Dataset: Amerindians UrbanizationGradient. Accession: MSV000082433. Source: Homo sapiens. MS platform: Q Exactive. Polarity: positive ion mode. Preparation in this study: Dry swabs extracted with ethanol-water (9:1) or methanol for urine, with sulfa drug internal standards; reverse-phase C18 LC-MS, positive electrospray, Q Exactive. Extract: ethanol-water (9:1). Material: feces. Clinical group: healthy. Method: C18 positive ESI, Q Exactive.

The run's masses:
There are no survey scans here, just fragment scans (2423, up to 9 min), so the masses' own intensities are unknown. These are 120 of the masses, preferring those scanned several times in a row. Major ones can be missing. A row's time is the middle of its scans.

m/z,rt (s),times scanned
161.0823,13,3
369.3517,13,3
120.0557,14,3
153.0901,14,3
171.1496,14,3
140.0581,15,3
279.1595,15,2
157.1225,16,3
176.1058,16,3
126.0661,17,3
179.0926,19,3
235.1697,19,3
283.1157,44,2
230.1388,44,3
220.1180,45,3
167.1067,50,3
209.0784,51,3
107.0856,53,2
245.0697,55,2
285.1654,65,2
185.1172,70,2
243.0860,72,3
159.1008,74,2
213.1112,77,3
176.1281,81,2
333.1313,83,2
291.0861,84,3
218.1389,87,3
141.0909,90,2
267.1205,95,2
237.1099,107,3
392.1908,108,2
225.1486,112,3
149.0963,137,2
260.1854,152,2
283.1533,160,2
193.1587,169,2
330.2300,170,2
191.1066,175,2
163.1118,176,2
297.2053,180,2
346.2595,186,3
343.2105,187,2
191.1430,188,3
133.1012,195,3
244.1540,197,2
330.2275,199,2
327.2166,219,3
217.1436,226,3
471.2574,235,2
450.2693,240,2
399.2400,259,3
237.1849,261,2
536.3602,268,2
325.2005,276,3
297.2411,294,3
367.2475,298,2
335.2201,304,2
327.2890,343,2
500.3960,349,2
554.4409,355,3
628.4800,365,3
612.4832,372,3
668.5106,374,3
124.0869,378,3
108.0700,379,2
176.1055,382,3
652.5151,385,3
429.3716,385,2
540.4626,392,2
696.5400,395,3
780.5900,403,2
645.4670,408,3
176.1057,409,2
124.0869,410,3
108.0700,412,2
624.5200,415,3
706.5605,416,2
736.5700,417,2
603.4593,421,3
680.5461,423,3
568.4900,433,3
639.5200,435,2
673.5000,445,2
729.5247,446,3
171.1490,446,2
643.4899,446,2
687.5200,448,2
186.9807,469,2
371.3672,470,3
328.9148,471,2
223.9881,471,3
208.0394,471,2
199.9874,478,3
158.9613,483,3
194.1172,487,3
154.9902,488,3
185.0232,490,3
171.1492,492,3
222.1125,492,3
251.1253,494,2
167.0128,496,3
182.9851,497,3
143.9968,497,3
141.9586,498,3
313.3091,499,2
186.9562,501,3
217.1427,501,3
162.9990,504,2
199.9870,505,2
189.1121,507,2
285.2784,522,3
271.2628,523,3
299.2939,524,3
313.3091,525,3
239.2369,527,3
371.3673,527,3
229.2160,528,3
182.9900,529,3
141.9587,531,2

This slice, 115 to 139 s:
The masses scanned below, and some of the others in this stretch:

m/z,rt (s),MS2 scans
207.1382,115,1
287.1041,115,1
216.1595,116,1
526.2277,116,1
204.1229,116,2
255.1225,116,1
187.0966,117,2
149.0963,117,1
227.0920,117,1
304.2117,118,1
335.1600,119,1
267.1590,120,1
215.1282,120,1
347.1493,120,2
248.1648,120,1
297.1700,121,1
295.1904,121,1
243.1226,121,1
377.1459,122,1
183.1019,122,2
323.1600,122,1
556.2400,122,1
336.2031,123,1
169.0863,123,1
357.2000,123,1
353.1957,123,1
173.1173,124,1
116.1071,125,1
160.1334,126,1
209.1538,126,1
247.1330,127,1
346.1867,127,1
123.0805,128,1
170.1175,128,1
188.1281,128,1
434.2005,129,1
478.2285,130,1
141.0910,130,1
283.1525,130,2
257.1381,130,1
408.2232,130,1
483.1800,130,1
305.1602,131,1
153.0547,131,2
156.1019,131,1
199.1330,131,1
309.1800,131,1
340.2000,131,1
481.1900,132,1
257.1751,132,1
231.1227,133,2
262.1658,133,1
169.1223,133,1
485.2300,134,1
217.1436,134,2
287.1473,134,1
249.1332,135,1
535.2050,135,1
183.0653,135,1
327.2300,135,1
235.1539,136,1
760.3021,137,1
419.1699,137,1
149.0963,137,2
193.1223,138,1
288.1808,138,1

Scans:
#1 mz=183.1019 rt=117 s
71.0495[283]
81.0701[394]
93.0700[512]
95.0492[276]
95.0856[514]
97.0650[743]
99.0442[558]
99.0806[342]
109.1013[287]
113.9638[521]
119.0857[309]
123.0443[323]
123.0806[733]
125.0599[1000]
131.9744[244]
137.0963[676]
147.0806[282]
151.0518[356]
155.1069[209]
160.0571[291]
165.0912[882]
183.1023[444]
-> Composition C10H15O3+; not identified further. (p = 1.00)

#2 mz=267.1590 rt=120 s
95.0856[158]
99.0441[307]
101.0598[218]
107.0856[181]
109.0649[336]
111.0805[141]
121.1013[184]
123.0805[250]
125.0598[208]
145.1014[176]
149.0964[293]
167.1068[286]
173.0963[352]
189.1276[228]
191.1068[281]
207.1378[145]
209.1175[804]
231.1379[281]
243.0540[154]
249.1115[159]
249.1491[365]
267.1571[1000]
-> Peaks explained: 249.1491 C15H21O3+, 209.1175 C12H17O3+, 173.0963 C12H13O+, 149.0964 C10H13O+, 109.0649 C7H9O+, 99.0441 C5H7O2+. Composition C15H23O4+; not identified further. (p = 1.00)

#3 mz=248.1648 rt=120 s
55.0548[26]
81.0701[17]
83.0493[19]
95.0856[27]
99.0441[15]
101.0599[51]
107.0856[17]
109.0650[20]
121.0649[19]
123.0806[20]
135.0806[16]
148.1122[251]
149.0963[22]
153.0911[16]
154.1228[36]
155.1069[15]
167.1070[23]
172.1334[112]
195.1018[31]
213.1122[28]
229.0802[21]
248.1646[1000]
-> Composition C15H22NO2+; not identified further. (p = 0.98)

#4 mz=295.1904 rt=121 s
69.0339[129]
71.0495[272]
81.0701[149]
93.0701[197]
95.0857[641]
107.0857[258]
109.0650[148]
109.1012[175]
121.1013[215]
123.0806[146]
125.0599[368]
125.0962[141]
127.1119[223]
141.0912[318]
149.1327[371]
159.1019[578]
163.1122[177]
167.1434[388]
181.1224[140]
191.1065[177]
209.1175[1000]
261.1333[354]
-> Formula only (level 4): C17H26O4, [M+H]+.

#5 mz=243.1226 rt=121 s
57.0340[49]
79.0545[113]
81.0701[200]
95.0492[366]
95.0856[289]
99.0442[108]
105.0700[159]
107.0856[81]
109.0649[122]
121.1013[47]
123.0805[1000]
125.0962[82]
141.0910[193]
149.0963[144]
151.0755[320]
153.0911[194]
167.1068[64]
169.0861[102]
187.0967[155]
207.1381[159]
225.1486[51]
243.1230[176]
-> Assigned ions: 151.0755 C9H11O2+, 95.0856 C7H11+, 95.0492 C6H7O+, 81.0701 C6H9+. Composition C12H19O5+; not identified further. (p = 0.99)

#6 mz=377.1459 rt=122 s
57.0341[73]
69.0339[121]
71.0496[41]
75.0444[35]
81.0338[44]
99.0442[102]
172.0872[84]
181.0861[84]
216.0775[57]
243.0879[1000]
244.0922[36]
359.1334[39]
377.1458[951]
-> Fragment formulas: 216.0775 C11H10N3O2+, 172.0872 C10H10N3+, 99.0442 C5H7O2+, 81.0338 C5H5O+, 69.0339 C4H5O+, 57.0341 C3H5O+. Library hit: Riboflavin; C17H20N4O6; [M+H]+; Cc1cc2nc3c(O)nc(=O)nc-3n(CC(O)C(O)C(O)CO)c2cc1C. Belongs to Organoheterocyclic compounds > Pteridines and derivatives.

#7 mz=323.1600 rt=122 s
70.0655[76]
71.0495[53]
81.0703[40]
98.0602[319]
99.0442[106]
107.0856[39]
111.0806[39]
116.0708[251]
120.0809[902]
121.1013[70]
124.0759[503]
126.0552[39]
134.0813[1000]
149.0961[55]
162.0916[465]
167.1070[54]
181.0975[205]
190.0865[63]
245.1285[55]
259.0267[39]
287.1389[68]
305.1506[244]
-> Fragment formulas: 162.0916 C10H12NO+, 134.0813 C5H12NO3+, 124.0759 C7H10NO+, 120.0809 C8H10N+, 116.0708 C5H10NO2+, 98.0602 C5H8NO+. Best ion formula, uncertain: C16H23N2O5+. (p = 0.66)

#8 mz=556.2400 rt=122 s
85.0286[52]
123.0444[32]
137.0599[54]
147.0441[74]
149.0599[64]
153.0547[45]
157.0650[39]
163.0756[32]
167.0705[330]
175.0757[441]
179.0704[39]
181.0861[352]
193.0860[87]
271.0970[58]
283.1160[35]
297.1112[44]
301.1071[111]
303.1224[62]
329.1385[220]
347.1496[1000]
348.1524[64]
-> Assigned product ions: 347.1496 C19H23O6+, 175.0757 C11H11O2+. Likely formula C26H34O12 ([M+NH4]+, ion C26H38NO12+). (p = 0.99) Likely class: 2-arylbenzofuran flavonoids.

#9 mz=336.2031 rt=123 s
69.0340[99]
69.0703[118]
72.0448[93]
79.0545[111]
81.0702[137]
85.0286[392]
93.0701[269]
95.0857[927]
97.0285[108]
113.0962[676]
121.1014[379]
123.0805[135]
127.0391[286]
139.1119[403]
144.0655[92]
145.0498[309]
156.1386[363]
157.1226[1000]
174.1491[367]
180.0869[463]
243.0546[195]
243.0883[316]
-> Composition C15H30NO7+; not identified further. (p = 0.98)

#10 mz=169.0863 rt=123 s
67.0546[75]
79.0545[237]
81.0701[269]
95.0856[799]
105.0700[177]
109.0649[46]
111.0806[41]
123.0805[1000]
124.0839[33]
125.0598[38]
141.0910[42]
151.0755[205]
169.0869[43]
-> Composition C9H13O3+; not identified further. (p = 1.00)

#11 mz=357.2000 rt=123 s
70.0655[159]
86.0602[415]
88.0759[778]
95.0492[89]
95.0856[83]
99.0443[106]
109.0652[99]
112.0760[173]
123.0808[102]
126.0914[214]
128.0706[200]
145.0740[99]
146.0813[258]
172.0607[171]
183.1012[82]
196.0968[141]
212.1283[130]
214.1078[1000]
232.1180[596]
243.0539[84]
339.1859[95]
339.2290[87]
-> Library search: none. Tentative formulas, best first: C17H29N2O6+, score 0.43. Low-mass fragments fit 146.0813 C6H12NO3+, 112.0760 C6H10NO+, 88.0759 C4H10NO+, 86.0602 C4H8NO+, 70.0655 C4H8N+. Commonly read as 70.0655 (proline immonium), though other structures fit.

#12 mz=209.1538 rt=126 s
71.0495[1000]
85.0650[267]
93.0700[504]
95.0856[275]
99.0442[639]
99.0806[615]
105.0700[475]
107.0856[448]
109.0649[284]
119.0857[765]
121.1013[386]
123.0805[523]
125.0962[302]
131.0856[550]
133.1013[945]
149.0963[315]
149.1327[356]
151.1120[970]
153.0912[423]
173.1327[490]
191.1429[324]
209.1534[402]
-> Composition C13H21O2+; not identified further. (p = 1.00)

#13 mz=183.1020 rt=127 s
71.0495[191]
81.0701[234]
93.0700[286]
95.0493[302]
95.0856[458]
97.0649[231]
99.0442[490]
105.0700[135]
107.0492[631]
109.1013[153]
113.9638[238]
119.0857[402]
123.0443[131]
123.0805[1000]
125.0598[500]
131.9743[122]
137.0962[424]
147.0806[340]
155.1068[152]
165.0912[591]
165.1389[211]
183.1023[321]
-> Fragment formulas: 165.0912 C10H13O2+, 125.0598 C7H9O2+, 107.0492 C7H7O+. Composition C10H15O3+; not identified further. (p = 1.00)

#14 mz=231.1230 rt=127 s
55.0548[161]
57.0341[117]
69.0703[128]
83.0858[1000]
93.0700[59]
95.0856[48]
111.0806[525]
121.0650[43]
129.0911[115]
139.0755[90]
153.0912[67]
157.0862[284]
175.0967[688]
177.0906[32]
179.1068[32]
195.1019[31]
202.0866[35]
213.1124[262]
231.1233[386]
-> Fragments: 175.0967 C8H15O4+, 111.0806 C7H11O+, 83.0858 C6H11+. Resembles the [M+H]+ spectrum of Suberyl glycine (O=C(O)CCCCCCC(=O)NCC(=O)O, m/z 232.1179); the precursor differs by +CH -N. Ion C11H19O5+, neutral C11H18O5. The link is tentative.

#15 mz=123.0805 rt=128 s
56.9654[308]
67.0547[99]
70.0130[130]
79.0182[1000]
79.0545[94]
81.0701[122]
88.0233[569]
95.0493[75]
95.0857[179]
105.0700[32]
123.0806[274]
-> Likely formula C8H10O ([M+H]+, ion C8H11O+). (p = 0.98)

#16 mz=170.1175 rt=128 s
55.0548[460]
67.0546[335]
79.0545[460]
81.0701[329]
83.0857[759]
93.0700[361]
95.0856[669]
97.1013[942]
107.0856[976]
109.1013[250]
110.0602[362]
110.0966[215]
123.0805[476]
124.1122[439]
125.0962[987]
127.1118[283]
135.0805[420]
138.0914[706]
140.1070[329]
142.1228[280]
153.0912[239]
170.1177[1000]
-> Composition C9H16NO2+; not identified further. (p = 0.97)

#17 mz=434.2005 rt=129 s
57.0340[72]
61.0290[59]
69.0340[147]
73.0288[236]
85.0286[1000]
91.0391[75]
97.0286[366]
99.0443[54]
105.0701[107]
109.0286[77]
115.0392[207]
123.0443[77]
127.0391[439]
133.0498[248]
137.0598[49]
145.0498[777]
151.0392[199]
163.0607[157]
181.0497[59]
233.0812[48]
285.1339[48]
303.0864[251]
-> [M+NH4]+ of C19H28O10; a weak lead is OCC1OC(OC2C(O)COC(OCCc3ccccc3)C2O)C(O)C(O)C1O or something close to it. (p = 0.51) Likely class: Organooxygen compounds.

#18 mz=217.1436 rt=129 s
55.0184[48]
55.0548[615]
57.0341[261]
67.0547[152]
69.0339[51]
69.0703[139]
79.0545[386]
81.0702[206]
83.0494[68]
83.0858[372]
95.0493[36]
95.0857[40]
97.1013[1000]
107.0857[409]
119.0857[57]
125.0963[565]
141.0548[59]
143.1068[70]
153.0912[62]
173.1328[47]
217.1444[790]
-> Composition C11H21O4+; not identified further. (p = 1.00)

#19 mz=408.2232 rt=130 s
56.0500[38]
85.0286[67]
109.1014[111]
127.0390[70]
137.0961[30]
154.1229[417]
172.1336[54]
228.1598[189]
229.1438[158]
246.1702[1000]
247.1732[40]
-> Peaks explained: 246.1702 C12H24NO4+, 229.1438 C12H21O4+, 228.1598 C12H22NO3+, 154.1229 C9H16NO+. Composition C18H34NO9+; not identified further. (p = 0.94)

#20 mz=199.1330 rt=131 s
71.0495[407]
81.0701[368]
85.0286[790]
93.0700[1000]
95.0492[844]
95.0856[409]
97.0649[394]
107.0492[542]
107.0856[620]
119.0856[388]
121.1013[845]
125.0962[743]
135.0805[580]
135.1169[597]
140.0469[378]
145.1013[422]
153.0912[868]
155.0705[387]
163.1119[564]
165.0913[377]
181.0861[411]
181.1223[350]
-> Composition C11H19O3+; not identified further. (p = 0.99)

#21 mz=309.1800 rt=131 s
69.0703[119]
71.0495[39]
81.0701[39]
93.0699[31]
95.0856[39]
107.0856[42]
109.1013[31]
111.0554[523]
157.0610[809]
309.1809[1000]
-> Peaks explained: 157.0610 C6H9N2O3+, 111.0554 C5H7N2O+, 69.0703 C5H9+. Level 3: related to FA 10:1 amide of histidine, with +O -HN (+0.9840 Da). Formula C16H24N2O4, [M+H]+. The link is tentative.

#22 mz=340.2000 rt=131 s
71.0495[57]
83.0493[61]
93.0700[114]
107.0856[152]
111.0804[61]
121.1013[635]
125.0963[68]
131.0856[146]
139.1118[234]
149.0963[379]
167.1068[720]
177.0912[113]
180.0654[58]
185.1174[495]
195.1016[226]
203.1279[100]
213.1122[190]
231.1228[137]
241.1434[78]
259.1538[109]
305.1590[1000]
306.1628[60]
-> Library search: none. No confident formula. Low-mass fragments fit 131.0856 C10H11+, 107.0856 C8H11+, 93.0700 C7H9+, 83.0493 C5H7O+, 71.0495 C4H7O+.

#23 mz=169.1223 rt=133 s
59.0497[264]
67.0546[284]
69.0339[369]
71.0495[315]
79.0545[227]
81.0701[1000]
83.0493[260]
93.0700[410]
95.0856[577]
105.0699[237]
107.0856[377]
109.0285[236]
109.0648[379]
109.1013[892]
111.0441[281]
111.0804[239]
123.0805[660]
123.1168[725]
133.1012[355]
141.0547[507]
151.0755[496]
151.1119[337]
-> Composition C10H17O2+; not identified further. (p = 1.00)

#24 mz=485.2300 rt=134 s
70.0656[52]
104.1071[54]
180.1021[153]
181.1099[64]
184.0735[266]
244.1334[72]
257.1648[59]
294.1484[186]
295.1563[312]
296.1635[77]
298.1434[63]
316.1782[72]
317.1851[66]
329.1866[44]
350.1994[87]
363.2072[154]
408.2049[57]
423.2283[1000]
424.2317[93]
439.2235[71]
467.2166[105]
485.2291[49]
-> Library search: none. Tentative formulas, best first: C26H33N2O7+, score 0.45. Low-mass fragments fit 104.1071 C5H14NO+, 70.0656 C4H8N+.

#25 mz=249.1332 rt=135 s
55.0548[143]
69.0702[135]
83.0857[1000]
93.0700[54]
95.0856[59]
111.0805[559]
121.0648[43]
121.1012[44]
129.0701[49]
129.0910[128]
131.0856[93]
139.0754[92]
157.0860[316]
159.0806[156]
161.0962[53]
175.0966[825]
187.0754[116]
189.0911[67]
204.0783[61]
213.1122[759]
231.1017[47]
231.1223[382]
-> Fragments: 213.1122 C11H17O4+, 175.0966 C8H15O4+, 83.0857 C6H11+. A weak lead: MG 8:1;O2, C11H20O6, [M+H]+. (p = 0.57)

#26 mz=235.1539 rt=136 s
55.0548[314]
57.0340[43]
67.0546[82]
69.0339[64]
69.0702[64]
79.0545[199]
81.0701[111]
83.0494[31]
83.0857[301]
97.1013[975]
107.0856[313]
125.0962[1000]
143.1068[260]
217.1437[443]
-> A weak lead: MG 8:0;O, C11H22O5, [M+H]+. (p = 0.77)

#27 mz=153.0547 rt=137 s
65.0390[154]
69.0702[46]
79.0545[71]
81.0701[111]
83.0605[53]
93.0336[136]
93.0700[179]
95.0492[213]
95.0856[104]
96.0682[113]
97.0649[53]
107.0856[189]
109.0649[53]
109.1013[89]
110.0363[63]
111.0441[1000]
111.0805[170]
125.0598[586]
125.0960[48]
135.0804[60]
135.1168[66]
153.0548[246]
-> Likely formula C8H8O3 ([M+H]+, ion C8H9O3+). (p = 0.72)

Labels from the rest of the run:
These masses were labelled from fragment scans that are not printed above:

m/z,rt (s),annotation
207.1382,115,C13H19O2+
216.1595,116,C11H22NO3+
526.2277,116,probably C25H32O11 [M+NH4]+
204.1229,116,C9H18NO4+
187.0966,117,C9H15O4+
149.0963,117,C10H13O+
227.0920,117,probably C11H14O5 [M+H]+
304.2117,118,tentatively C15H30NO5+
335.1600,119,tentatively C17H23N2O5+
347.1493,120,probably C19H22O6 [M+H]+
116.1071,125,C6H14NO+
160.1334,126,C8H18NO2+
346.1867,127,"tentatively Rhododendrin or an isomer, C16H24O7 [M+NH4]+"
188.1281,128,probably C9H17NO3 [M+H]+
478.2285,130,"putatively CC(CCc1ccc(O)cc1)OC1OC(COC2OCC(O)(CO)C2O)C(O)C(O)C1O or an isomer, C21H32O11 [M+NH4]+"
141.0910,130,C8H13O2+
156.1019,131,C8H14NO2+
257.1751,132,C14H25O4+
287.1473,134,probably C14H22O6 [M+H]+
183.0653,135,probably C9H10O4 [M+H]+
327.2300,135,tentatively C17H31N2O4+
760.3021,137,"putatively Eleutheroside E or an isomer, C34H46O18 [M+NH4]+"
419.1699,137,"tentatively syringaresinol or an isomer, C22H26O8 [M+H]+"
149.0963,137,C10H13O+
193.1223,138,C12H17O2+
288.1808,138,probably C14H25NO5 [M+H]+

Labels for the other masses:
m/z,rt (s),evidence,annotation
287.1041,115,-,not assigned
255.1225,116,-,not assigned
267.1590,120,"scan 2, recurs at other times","C15H23O4+ (perhaps background, or a peak's tail)"
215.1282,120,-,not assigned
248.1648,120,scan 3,C15H22NO2+
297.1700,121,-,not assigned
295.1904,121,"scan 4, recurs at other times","probably C17H26O4 [M+H]+ (perhaps background, or a peak's tail)"
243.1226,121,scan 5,C12H19O5+
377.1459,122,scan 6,"putatively Riboflavin, C17H20N4O6 [M+H]+"
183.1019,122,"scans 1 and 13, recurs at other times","C10H15O3+ (perhaps background, or a peak's tail)"
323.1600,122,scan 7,tentatively C16H23N2O5+
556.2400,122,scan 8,probably C26H34O12 [M+NH4]+
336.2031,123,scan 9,C15H30NO7+
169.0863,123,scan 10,C9H13O3+
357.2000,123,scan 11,not assigned
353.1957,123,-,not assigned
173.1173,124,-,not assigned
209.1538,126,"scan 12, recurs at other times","C13H21O2+ (perhaps background, or a peak's tail)"
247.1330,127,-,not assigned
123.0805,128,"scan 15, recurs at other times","probably C8H10O [M+H]+ (perhaps background, or a peak's tail)"
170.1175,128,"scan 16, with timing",probably [M+H-H2O]+ of the molecule that gives 188.1281 (C9H17NO3)
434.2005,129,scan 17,"tentatively OCC1OC(OC2C(O)COC(OCCc3ccccc3)C2O)C(O)C(O)C1O or an isomer, C19H28O10 [M+NH4]+"
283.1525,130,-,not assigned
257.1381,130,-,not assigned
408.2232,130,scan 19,C18H34NO9+
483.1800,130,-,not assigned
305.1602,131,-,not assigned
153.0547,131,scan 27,probably C8H8O3 [M+H]+
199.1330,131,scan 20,C11H19O3+
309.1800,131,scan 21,probably C16H24N2O4 [M+H]+
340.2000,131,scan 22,not assigned
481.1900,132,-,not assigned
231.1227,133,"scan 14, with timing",probably [M+H-H2O]+ of the molecule that gives 249.1332 (tentatively MG 8:1;O2)
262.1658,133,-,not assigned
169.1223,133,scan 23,C10H17O2+
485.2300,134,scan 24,not assigned
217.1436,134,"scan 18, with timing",probably [M+H-H2O]+ of the molecule that gives 235.1539 (tentatively MG 8:0;O)
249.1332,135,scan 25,"tentatively MG 8:1;O2, C11H20O6 [M+H]+"
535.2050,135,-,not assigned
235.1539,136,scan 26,"tentatively MG 8:0;O, C11H22O5 [M+H]+"

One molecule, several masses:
- At 128 s, 2 masses probably come from one molecule, C9H17NO3: 188.1281 [M+H]+ and 170.1175 [M+H-H2O]+.
- At 135 s, 2 masses probably come from one molecule, tentatively MG 8:1;O2 (C11H20O6): 249.1332 [M+H]+ and 231.1227 [M+H-H2O]+.
- At 136 s, 2 masses probably come from one molecule, tentatively MG 8:0;O (C11H22O5): 235.1539 [M+H]+ and 217.1436 [M+H-H2O]+.